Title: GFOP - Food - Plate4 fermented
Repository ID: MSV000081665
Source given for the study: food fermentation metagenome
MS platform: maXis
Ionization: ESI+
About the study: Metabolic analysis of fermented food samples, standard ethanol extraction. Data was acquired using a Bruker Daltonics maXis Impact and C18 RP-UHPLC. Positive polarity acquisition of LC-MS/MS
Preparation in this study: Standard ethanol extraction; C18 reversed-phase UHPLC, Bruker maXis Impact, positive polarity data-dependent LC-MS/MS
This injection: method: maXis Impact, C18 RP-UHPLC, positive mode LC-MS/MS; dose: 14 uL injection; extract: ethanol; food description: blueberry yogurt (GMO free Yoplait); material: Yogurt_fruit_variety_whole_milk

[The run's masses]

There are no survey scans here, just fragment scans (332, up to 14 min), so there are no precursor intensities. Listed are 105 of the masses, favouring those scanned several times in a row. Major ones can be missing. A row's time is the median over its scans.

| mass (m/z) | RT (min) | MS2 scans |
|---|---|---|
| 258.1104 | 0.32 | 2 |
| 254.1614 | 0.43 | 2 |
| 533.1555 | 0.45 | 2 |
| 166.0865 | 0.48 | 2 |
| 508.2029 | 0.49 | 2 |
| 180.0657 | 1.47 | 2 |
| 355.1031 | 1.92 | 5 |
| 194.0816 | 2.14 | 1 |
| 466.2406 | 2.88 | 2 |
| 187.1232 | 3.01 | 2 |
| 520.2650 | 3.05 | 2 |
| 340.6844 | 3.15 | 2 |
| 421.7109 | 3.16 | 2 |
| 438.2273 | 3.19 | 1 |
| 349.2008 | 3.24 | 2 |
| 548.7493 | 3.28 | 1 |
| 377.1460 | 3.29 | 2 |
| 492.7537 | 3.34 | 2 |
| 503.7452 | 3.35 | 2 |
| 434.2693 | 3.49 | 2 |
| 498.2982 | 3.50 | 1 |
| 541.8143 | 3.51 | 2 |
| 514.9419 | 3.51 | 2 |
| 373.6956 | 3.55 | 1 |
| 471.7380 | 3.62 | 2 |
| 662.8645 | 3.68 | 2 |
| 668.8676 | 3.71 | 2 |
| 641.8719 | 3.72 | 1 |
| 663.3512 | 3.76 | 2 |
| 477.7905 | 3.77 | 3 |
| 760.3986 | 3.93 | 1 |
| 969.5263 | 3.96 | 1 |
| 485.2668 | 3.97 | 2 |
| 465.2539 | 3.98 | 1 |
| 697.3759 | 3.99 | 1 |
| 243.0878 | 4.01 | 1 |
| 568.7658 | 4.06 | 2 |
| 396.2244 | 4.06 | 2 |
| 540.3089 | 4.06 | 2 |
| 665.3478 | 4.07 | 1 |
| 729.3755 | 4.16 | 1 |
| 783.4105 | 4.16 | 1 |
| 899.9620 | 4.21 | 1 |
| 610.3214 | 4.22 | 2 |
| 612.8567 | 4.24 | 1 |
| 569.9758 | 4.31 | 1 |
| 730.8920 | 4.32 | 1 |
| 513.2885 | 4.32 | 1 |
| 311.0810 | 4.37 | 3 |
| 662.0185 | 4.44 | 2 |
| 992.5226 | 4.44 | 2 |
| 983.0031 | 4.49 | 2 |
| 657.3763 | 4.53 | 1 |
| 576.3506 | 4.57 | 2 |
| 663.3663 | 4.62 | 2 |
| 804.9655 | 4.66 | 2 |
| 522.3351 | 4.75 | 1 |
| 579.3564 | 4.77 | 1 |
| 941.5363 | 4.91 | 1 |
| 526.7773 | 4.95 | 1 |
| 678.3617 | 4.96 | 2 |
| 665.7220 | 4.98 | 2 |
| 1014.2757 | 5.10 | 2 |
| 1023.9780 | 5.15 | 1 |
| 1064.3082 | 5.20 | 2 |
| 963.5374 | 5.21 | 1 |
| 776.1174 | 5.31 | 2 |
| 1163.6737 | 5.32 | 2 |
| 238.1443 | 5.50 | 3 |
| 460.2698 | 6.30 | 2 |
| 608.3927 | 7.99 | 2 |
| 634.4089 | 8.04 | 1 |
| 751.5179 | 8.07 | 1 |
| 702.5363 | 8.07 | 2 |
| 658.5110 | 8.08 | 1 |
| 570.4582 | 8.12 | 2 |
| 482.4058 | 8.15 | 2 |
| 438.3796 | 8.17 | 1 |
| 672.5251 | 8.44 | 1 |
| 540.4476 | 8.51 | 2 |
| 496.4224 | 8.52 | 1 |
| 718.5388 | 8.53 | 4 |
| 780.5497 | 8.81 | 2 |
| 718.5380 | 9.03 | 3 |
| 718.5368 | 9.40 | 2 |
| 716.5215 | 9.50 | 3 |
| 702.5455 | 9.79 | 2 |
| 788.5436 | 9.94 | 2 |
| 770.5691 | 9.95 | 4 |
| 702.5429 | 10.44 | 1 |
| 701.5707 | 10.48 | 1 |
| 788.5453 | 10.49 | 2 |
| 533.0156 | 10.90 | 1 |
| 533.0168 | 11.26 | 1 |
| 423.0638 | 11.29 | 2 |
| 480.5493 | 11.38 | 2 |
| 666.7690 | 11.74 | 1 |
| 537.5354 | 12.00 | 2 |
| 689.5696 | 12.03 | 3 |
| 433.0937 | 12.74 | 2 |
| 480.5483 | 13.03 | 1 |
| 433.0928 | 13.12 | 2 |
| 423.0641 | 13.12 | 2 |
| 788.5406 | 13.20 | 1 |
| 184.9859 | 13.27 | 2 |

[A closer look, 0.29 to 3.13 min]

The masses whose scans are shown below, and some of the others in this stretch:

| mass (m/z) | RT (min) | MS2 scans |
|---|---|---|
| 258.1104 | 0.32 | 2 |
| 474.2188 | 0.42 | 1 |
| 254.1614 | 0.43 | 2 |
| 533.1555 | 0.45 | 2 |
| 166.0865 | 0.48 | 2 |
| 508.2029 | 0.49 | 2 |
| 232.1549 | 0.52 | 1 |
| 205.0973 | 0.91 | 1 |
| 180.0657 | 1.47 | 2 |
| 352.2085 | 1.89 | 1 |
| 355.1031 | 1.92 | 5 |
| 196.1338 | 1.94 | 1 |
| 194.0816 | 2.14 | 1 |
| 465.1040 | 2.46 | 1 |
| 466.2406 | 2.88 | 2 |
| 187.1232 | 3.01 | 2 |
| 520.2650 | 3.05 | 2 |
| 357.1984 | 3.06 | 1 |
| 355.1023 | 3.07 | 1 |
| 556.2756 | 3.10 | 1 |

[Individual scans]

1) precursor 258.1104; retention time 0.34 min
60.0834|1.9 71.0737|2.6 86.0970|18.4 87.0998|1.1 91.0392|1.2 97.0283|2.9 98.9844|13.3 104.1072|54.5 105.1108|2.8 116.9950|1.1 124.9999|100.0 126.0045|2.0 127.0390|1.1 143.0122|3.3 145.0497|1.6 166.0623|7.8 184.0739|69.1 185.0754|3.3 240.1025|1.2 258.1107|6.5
Glycero-3-phosphocholine, C8H20NO6P, [M+H]+, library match (level 2). SMILES C[N+](C)(C)CCOP(=O)([O-])OCC(O)CO. Belongs to Lipids and lipid-like molecules > Glycerophospholipids.

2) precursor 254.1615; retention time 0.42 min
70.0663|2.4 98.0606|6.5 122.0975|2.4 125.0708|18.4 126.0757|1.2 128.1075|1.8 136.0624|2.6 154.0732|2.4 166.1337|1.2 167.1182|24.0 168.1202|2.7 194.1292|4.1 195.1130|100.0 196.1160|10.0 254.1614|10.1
Tentatively Verpacamide A, NC(N)=NCCCC1NC(=O)C2CCCN2C1=O or a related isomer (C11H19N5O2, [M+H]+). (p = 0.68) Class: Carboxylic acids and derivatives.

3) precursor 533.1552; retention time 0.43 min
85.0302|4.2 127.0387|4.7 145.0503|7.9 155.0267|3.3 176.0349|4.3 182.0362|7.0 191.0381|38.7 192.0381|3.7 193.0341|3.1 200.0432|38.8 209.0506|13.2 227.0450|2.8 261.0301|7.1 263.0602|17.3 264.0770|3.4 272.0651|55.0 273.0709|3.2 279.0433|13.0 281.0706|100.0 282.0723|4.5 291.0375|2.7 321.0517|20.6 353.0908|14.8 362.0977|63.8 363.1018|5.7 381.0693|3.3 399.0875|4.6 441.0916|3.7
Candidate ion formulas, none certain: C20H29N4O11S+ 0.26. Precursor loses C6H12O6 to 353.0908, C12H20O10 to 209.0506.

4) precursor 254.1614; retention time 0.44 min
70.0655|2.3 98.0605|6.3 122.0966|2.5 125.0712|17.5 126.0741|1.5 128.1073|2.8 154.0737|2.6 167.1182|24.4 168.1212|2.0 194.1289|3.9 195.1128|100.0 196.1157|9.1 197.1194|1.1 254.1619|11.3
Tentatively Verpacamide A, NC(N)=NCCCC1NC(=O)C2CCCN2C1=O or a related isomer (C11H19N5O2, [M+H]+). (p = 0.68) Class: Carboxylic acids and derivatives.

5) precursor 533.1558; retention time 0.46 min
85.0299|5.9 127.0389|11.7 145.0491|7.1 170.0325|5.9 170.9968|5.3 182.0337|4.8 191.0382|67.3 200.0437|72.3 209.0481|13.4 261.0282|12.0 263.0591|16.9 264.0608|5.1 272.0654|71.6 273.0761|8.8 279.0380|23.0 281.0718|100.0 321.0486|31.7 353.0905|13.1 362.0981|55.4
Candidate ion formulas, none certain: C20H29N4O11S+ 0.15. Small ions: 127.0389 C6H7O3+.

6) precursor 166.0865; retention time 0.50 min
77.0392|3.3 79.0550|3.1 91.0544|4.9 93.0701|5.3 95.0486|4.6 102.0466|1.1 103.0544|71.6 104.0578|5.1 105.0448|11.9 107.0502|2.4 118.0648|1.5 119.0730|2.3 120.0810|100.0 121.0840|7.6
Phenylalanine, C9H11NO2, [M+H]+, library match (level 2). SMILES NC(Cc1ccccc1)C(=O)O. Compound class: Carboxylic acids and derivatives.

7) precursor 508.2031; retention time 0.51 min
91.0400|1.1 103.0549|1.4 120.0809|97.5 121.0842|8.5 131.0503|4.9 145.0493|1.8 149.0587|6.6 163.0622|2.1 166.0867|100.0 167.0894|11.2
Small ions: 166.0867 C9H12NO2+, 120.0809 C8H10N+. Often a marker: 120.0809 (phenylalanine immonium); isomers are possible.

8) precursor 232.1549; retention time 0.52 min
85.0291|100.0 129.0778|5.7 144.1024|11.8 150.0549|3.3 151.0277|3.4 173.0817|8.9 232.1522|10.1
Lipid: CAR 4:0 (C11H21NO4, [M+H]+). Branching and the place of the chain on the backbone are not determined.

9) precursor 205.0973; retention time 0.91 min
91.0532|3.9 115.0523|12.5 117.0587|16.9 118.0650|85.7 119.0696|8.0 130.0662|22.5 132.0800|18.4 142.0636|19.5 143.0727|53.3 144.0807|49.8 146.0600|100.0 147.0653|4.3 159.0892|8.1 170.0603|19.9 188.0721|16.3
[M+H]+, C11H12N2O2, NC(Cc1c[nH]c2ccccc12)C(=O)O, Tryptophan [level 2]. Class: Indoles and derivatives.

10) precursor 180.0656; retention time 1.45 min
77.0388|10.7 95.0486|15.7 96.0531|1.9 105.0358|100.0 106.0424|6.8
Composition C9H10NO3+; not identified further. This scan alone may not settle the call. Much of the strong signal is not assigned to this ion.

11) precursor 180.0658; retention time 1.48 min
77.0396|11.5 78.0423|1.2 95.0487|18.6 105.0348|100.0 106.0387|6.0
Composition C9H10NO3+; not identified further. This scan alone may not settle the call.

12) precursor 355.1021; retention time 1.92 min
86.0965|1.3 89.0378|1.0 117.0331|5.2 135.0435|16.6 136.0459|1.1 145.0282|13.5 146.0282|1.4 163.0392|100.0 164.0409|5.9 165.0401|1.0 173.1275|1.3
[M+H]+ of Chlorogenic Acid (C16H18O9); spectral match. O=C(C=Cc1ccc(O)c(O)c1)OC1CC(O)(C(=O)O)CC(O)C1O Could also be Cryptochlorogenic acid (O=C(C=Cc1ccc(O)c(O)c1)OC1C(O)CC(O)(C(=O)O)CC1O). Compound class: Organic oxygen compounds > Organooxygen compounds.

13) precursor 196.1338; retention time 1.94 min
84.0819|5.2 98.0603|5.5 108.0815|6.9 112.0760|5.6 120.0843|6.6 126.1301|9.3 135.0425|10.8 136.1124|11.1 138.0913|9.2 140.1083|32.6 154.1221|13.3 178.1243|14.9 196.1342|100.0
Composition C11H18NO2+; not identified further.

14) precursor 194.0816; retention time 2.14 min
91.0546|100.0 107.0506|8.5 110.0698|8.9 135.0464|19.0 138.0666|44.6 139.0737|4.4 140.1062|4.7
Composition C10H12NO3+; not identified further. This scan alone may not settle the call. (p = 0.97)

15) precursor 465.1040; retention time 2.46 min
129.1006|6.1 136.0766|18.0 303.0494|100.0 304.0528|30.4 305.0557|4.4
Composition C21H21O12+; not identified further. (p = 1.00) Class: Flavonoids.

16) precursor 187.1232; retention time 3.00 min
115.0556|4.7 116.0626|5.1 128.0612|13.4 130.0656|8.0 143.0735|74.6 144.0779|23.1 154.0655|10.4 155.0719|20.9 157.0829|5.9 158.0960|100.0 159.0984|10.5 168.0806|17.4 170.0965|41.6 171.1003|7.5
[M+H]+ of C12H14N2; best candidate, uncertain: Tetrahydroharman, CC1NCCc2c1[nH]c1ccccc21. (p = 0.63).
Ranked candidates for C12H14N2 [M+H]+:
  Tetrahydroharman, CC1NCCc2c1[nH]c1ccccc21: 0.63
  1-methyl-2,3,4,5-tetrahydro-1H-pyrido[4,3-b]indole, CC1NCCc2[nH]c3ccccc3c21: 0.06
  other: 0.31

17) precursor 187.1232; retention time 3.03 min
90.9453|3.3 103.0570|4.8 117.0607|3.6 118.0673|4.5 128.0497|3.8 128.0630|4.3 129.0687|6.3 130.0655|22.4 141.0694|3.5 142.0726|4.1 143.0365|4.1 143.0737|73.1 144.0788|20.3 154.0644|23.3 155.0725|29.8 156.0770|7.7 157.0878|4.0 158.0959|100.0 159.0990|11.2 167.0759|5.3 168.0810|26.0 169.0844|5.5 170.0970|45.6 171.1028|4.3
[M+H]+ of C12H14N2; best candidate, uncertain: Tetrahydroharman, CC1NCCc2c1[nH]c1ccccc21. (p = 0.63).
Ranked candidates for C12H14N2 [M+H]+:
  Tetrahydroharman, CC1NCCc2c1[nH]c1ccccc21: 0.63
  1-methyl-2,3,4,5-tetrahydro-1H-pyrido[4,3-b]indole, CC1NCCc2[nH]c3ccccc3c21: 0.06
  other: 0.31

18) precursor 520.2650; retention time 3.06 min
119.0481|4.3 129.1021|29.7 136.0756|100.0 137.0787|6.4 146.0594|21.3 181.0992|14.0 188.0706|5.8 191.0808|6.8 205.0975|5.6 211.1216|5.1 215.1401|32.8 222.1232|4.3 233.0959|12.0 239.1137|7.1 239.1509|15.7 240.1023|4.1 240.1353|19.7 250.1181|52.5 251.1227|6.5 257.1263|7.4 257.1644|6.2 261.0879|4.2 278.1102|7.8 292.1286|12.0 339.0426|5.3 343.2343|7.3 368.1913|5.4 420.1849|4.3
Small ions: 136.0756 C8H10NO+, 129.1021 C6H13N2O+. Often a marker: 136.0756 (tyrosine immonium); isomers are possible.

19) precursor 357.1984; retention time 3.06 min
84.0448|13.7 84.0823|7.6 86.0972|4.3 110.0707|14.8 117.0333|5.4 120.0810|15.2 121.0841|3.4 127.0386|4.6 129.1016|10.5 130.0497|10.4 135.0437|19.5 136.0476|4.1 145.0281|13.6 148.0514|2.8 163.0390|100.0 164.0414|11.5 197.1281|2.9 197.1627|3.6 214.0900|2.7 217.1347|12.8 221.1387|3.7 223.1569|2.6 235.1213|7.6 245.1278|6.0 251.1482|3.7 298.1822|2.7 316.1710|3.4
Small ions: 130.0497 C5H8NO3+, 120.0810 C8H10N+, 84.0448 C4H6NO+. Often a marker: 120.0810 (phenylalanine immonium); isomers are possible.

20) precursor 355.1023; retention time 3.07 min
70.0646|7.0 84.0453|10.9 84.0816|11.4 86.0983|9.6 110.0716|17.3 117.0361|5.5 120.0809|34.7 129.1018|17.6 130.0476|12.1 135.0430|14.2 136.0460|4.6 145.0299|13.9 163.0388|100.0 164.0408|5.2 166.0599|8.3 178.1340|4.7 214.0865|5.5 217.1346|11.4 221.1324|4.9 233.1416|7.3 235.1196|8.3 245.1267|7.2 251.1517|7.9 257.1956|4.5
Small ions: 120.0809 C8H10N+, 110.0716 C5H8N3+. Often a marker: 120.0809 (phenylalanine immonium), 110.0716 (histidine immonium); isomers are possible.

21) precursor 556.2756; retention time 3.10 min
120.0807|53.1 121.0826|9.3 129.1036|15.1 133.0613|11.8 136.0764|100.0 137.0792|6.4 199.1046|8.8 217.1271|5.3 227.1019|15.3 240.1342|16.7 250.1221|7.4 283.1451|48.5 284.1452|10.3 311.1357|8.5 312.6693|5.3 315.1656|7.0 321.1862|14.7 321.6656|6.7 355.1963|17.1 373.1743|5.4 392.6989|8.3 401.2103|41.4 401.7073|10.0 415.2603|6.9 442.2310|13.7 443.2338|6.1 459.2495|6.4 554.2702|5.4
Ion C28H38N5O7+, likely [M+H]+ of C28H37N5O7; structure open. (p = 0.79)

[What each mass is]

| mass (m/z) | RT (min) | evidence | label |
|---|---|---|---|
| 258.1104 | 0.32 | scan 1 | putatively Glycero-3-phosphocholine, C8H20NO6P [M+H]+ |
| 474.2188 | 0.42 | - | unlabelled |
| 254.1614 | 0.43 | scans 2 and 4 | tentatively Verpacamide A or an isomer, C11H19N5O2 [M+H]+ |
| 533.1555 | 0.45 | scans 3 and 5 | unlabelled |
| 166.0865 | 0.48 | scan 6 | putatively Phenylalanine, C9H11NO2 [M+H]+ |
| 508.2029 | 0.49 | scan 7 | unlabelled |
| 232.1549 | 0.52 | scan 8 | CAR 4:0, C11H21NO4 [M+H]+ |
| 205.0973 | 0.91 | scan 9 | putatively Tryptophan, C11H12N2O2 [M+H]+ |
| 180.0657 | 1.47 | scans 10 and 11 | probably C9H10NO3+ (the spectrum may be mixed) |
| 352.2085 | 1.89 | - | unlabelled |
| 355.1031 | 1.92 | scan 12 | putatively Chlorogenic Acid or an isomer, C16H18O9 [M+H]+ |
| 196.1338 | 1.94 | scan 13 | probably C11H18NO2+ |
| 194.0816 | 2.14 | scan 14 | probably C10H12NO3+ |
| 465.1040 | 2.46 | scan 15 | C21H21O12+ |
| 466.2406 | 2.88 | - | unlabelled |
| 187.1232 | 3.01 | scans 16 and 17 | tentatively Tetrahydroharman, C12H14N2 [M+H]+ |
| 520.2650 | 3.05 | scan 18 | unlabelled |
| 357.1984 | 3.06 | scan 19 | unlabelled |
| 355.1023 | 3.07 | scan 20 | unlabelled |
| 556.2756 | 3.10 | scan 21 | probably C28H37N5O7 [M+H]+ |